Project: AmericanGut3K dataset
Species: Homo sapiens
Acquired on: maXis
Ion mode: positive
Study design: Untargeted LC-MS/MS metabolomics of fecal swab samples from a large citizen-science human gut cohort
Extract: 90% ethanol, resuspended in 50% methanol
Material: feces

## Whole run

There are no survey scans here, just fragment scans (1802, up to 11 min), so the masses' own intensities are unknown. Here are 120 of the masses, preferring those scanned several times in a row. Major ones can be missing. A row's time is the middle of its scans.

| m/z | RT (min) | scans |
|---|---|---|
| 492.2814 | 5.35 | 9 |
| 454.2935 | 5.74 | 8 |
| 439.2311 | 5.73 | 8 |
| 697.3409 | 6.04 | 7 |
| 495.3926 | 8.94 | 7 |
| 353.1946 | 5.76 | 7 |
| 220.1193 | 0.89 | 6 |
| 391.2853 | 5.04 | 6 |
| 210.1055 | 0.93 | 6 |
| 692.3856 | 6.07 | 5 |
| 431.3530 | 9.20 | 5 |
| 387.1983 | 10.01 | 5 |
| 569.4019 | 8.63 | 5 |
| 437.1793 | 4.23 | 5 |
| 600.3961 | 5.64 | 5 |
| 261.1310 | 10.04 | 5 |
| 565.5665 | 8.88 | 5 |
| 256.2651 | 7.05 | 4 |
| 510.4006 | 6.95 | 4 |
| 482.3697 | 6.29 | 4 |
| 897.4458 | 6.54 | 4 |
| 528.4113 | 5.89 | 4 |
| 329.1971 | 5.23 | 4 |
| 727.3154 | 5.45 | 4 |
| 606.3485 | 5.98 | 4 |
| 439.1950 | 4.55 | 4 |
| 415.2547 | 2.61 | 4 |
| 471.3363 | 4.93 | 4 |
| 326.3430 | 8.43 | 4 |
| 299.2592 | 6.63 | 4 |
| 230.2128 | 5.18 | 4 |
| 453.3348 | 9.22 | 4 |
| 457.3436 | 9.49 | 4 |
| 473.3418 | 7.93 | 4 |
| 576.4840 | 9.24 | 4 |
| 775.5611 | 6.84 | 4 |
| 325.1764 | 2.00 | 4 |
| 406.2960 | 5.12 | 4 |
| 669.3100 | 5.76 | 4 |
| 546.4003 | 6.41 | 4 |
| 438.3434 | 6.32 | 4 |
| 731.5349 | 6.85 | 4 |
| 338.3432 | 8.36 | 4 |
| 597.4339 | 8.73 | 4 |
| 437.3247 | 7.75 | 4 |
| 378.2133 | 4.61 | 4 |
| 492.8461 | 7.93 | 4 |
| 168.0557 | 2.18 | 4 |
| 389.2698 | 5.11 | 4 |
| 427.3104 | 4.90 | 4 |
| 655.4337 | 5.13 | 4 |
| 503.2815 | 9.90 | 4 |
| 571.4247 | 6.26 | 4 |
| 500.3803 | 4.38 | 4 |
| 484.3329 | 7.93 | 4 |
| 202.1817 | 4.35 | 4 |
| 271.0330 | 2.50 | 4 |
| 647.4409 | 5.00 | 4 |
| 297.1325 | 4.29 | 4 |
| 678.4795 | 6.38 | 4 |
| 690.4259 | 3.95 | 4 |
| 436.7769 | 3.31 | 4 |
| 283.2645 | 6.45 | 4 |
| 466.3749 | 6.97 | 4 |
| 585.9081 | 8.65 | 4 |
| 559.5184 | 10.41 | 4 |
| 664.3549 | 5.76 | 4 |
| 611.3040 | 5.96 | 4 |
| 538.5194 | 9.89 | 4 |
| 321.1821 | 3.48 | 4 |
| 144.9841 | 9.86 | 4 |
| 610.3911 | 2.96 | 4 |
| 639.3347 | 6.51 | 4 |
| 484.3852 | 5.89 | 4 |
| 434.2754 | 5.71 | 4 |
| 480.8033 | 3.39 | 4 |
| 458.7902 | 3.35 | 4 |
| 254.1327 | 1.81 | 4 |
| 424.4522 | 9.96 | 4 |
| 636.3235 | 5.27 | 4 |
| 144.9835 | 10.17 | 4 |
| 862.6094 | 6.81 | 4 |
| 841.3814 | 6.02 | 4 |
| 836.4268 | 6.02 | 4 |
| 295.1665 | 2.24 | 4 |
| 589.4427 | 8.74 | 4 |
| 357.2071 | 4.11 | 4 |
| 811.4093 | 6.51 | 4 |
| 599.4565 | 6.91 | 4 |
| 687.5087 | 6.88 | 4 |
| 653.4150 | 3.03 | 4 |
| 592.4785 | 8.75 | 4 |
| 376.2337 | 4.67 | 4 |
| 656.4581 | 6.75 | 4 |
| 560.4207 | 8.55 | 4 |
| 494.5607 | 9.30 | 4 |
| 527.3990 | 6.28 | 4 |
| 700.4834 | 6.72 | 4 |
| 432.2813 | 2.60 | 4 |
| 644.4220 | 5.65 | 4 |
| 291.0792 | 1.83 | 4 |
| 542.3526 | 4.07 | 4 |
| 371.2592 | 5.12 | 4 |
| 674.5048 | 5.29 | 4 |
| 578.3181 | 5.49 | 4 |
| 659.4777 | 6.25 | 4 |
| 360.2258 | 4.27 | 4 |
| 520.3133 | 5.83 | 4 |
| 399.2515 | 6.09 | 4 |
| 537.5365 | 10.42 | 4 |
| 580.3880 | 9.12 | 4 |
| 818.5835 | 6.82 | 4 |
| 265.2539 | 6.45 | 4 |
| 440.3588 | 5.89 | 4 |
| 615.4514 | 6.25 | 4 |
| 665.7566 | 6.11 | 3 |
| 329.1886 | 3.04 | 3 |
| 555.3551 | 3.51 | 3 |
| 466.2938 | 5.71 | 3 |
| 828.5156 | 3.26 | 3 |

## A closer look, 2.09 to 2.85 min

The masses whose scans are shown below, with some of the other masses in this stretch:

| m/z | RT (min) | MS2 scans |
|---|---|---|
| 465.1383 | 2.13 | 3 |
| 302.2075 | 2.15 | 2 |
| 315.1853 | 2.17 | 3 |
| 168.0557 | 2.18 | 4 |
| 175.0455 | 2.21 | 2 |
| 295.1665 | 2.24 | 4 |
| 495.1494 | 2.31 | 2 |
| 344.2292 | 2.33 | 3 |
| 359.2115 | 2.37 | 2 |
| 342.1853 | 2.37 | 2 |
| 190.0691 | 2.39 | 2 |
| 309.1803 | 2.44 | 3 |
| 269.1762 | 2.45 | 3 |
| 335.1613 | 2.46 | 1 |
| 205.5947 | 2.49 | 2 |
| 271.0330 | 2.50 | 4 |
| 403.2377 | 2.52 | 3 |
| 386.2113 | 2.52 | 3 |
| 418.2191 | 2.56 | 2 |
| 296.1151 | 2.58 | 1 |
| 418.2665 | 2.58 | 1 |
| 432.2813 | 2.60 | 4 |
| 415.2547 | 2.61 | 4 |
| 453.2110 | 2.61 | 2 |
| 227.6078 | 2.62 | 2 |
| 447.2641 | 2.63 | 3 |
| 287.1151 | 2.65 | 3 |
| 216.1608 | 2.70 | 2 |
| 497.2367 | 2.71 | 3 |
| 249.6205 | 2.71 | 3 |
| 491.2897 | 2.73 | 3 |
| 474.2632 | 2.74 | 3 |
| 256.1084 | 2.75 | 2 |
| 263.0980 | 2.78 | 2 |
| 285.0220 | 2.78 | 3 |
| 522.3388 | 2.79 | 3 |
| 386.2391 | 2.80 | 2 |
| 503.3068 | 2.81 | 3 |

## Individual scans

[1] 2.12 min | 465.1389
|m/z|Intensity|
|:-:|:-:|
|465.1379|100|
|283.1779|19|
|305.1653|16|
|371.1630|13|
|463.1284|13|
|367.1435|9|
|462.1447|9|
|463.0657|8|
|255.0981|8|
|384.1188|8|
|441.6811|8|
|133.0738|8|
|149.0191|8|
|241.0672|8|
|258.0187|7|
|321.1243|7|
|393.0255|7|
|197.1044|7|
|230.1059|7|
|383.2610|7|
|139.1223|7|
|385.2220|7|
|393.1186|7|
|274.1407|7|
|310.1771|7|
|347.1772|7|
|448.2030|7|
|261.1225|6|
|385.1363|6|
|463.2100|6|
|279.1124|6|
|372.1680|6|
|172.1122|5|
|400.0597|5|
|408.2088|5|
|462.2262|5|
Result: Small ions: 172.1122 C12H14N+, 139.1223 C8H15N2+.

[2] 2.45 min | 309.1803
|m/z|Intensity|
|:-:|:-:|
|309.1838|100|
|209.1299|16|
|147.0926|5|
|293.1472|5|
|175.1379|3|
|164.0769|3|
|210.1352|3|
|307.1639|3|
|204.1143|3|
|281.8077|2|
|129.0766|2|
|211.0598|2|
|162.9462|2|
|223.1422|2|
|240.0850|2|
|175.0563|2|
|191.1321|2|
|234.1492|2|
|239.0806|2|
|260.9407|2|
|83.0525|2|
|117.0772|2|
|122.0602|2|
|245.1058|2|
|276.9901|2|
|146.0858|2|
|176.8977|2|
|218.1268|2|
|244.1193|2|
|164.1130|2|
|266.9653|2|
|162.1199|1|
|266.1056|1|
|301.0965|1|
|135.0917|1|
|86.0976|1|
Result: Mass differences fit C2H5NO2 to 234.1492. Small ions: 122.0602 C7H8NO+.

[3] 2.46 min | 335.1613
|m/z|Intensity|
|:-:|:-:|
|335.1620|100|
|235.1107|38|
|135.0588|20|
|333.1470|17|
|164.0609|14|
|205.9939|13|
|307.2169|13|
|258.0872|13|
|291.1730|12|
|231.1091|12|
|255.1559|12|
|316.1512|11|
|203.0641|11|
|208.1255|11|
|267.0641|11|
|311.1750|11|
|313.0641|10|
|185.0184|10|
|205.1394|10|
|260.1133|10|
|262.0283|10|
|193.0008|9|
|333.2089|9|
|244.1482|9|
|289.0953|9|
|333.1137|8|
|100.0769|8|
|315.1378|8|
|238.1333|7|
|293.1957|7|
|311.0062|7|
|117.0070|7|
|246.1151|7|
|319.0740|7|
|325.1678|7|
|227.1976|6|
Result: Tentative composition C20H24NaO3+.

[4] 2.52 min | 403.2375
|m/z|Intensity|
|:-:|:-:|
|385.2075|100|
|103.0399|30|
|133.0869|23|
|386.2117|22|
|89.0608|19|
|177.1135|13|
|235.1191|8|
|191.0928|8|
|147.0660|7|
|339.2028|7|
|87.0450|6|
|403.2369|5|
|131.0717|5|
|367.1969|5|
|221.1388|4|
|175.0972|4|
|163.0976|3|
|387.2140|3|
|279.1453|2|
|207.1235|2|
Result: Likely magnesium adduct ion: MgC14H36N4O6Na+.

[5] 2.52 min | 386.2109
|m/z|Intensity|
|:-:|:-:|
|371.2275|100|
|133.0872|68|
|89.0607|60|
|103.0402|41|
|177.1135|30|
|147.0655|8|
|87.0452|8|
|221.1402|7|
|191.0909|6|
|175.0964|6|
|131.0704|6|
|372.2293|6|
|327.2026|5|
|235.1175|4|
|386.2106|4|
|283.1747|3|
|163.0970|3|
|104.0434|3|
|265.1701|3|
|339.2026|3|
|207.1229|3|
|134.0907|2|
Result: Likely magnesium adduct ion: MgC13H34N2O9+. A better scan would help confirm this.

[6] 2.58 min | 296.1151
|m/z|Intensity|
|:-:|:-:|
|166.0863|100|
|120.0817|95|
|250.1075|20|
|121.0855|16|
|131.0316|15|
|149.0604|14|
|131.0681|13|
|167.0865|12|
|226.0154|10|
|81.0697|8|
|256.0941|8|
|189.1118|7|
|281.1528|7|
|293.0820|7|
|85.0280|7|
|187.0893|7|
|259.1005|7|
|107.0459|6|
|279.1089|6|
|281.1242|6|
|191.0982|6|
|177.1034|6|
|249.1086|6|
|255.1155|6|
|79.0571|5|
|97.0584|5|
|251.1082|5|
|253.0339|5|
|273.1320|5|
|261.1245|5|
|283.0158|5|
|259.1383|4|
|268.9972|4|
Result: Candidate ion formulas, none certain: C13H19N3O3P+, score 0.12. Mass differences fit C6H8O6 to 120.0817. Small ions: 85.0280 C4H5O2+, 81.0697 C6H9+.

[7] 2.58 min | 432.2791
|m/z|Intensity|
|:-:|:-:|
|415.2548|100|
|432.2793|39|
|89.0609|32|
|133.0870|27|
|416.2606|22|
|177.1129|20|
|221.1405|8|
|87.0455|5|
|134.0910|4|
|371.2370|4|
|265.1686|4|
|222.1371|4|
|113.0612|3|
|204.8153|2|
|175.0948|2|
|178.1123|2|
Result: [M+NH4]+ of C18H38O10; best candidate, uncertain: Nonaethylene glycol, OCCOCCOCCOCCOCCOCCOCCOCCOCCO. This ion alone may not settle the call.
Annotated peaks: 432.2793 precursor; 415.2548 C18H39O10+ (NH3 lost)

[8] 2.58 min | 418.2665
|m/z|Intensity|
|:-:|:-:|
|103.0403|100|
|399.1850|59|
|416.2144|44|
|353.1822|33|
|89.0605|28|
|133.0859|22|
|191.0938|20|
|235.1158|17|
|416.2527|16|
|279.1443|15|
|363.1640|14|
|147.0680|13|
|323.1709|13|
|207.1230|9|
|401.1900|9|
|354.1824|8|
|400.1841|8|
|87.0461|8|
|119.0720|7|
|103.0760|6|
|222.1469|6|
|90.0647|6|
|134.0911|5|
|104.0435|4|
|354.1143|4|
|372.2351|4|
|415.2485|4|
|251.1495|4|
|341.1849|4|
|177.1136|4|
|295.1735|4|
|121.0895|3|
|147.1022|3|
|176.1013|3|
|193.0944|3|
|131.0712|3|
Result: Small ions: 103.0760 C5H11O2+, 89.0605 C4H9O2+. Commonly read as 89.0605 (polyethylene glycol unit), though other structures fit.

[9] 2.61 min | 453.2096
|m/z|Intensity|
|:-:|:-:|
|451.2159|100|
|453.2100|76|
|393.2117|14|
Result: Comes out with scan 7, and together they fit one molecule, C18H38O10, as [M+NH4]+ there and [M+K]+ here. So this ion is probably C18H38KO10+.

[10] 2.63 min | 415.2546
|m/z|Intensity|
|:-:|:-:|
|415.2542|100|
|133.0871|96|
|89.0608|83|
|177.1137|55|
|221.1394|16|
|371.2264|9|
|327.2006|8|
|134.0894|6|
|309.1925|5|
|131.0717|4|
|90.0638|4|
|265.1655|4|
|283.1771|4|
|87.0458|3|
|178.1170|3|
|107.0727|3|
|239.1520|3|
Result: Appears at about the same time as scan 7, and together they fit one molecule, C18H38O10, as [M+NH4]+ there and [M+H]+ here. That would make the ion C18H39O10+.

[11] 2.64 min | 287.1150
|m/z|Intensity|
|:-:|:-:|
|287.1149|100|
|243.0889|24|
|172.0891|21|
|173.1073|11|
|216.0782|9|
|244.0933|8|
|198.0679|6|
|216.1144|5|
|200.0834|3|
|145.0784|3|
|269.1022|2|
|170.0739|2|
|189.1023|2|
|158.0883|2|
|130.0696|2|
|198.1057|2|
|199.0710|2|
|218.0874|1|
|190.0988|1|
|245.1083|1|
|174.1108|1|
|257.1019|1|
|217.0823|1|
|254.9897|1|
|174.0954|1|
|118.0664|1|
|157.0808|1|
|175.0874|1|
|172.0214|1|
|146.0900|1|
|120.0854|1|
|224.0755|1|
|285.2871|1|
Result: Tentative composition C14H15N4O3+. A better scan would help confirm this.

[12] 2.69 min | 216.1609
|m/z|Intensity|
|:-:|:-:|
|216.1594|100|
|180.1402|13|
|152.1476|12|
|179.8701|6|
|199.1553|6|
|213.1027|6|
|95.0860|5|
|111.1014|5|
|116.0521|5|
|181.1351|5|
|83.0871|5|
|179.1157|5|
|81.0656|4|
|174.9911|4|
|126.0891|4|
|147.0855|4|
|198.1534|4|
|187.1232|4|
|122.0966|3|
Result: The ion is C11H22NO3+. A better scan would help confirm this.

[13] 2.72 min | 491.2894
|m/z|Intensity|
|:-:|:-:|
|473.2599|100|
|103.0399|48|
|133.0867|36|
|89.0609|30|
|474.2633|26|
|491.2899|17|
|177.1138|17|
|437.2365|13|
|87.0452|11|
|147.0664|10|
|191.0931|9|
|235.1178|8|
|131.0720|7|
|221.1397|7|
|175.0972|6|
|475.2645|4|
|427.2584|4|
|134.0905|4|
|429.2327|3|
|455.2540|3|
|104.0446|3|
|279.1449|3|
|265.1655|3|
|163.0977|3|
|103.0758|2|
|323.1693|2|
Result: Tentative composition C28H44O5P+. The call may need more than this one scan.

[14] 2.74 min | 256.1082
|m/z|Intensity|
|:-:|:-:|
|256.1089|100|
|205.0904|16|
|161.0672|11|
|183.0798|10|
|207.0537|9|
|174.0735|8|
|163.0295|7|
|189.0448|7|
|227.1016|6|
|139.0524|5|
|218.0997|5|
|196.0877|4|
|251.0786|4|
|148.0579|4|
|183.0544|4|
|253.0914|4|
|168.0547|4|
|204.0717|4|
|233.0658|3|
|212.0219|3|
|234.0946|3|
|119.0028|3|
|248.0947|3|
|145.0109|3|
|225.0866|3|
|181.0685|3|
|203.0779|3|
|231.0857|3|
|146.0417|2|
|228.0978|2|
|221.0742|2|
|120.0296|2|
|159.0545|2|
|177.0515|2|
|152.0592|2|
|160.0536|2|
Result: Mass differences fit C2H4O2 to 196.0877.

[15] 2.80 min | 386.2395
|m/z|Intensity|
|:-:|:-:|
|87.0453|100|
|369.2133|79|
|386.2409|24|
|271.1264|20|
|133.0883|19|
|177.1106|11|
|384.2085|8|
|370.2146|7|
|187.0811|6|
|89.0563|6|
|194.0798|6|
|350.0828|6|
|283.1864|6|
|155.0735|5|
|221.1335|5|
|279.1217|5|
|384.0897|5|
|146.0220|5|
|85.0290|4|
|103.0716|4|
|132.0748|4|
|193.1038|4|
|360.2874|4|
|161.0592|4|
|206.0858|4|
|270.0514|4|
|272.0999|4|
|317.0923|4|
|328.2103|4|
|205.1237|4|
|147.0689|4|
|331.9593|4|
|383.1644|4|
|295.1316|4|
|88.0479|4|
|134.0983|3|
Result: Likely formula C16H32O9 ([M+NH4]+, ion C16H36NO9+). A better scan would help confirm this.
Annotated peaks: 386.2409 precursor; 369.2133 C16H33O9+ (NH3 lost); 194.0798 C10H12NO3+; 161.0592 C10H9O2+; 85.0290 C4H5O2+

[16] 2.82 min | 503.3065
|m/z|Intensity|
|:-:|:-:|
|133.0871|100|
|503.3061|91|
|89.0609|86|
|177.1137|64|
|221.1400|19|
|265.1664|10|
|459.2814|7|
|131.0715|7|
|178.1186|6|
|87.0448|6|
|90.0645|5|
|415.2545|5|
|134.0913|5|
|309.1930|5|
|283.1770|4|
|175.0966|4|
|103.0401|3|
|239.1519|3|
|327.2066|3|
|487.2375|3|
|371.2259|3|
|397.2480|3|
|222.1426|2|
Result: The ion is C22H47O12+. A better scan would help confirm this.

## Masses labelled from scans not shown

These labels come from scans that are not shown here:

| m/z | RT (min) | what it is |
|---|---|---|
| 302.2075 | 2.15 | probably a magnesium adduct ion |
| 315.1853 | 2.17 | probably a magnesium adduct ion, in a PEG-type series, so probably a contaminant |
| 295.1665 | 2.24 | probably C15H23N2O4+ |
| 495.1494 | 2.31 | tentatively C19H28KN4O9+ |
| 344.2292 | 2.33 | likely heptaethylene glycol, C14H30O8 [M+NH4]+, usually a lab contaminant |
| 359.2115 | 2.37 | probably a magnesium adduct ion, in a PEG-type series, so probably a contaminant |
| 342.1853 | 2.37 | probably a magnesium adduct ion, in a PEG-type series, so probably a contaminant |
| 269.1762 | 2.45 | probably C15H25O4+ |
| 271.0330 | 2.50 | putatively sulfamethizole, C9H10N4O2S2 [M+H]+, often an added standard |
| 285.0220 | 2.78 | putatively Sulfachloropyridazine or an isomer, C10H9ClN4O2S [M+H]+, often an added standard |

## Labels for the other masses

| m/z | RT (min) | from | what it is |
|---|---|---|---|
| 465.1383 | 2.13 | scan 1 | unassigned |
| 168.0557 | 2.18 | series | likely an ethoxylated polymer, in a series 44.026 Da apart in neutral mass |
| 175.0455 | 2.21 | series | likely an ethoxylated polymer, in a series 44.026 Da apart in neutral mass |
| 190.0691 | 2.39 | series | likely an ethoxylated polymer, in a series 44.026 Da apart in neutral mass |
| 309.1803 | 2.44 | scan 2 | unassigned |
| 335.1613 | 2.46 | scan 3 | tentatively C20H24NaO3+ |
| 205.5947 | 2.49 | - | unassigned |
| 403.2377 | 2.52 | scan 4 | probably a magnesium adduct ion, in a PEG-type series, so probably a contaminant |
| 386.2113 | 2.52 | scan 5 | probably a magnesium adduct ion, in a PEG-type series, so probably a contaminant |
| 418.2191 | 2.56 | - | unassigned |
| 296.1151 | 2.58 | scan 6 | unassigned |
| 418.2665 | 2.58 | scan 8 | unassigned |
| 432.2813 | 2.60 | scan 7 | tentatively Nonaethylene glycol, C18H38O10 [M+NH4]+, usually a lab contaminant |
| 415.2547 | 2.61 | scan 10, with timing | probably [M+H]+ of the molecule that gives 432.2813 (tentatively Nonaethylene glycol), usually a lab contaminant |
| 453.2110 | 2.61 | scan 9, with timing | probably [M+K]+ of the molecule that gives 432.2813 (tentatively Nonaethylene glycol), usually a lab contaminant |
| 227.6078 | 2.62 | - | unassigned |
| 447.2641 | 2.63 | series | likely an ethoxylated polymer, in a series 44.026 Da apart in neutral mass |
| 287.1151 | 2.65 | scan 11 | tentatively C14H15N4O3+ |
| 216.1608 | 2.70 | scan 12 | probably C11H22NO3+ |
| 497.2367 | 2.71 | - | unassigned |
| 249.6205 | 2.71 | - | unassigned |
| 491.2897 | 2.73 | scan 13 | tentatively C28H44O5P+, in a PEG-type series, so probably a contaminant |
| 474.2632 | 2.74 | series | likely an ethoxylated polymer, in a series 44.026 Da apart in neutral mass |
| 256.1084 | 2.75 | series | likely an ethoxylated polymer, in a series 44.026 Da apart in neutral mass |
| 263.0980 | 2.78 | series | likely an ethoxylated polymer, in a series 44.026 Da apart in neutral mass |
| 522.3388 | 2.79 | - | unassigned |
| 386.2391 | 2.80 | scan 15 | probably C16H32O9 [M+NH4]+ |
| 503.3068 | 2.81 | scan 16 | probably C22H47O12+ |

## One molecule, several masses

- At 2.60 min, 3 masses probably come from one molecule, tentatively Nonaethylene glycol (C18H38O10), usually a lab contaminant: 432.2813 [M+NH4]+, 415.2547 [M+H]+ and 453.2110 [M+K]+.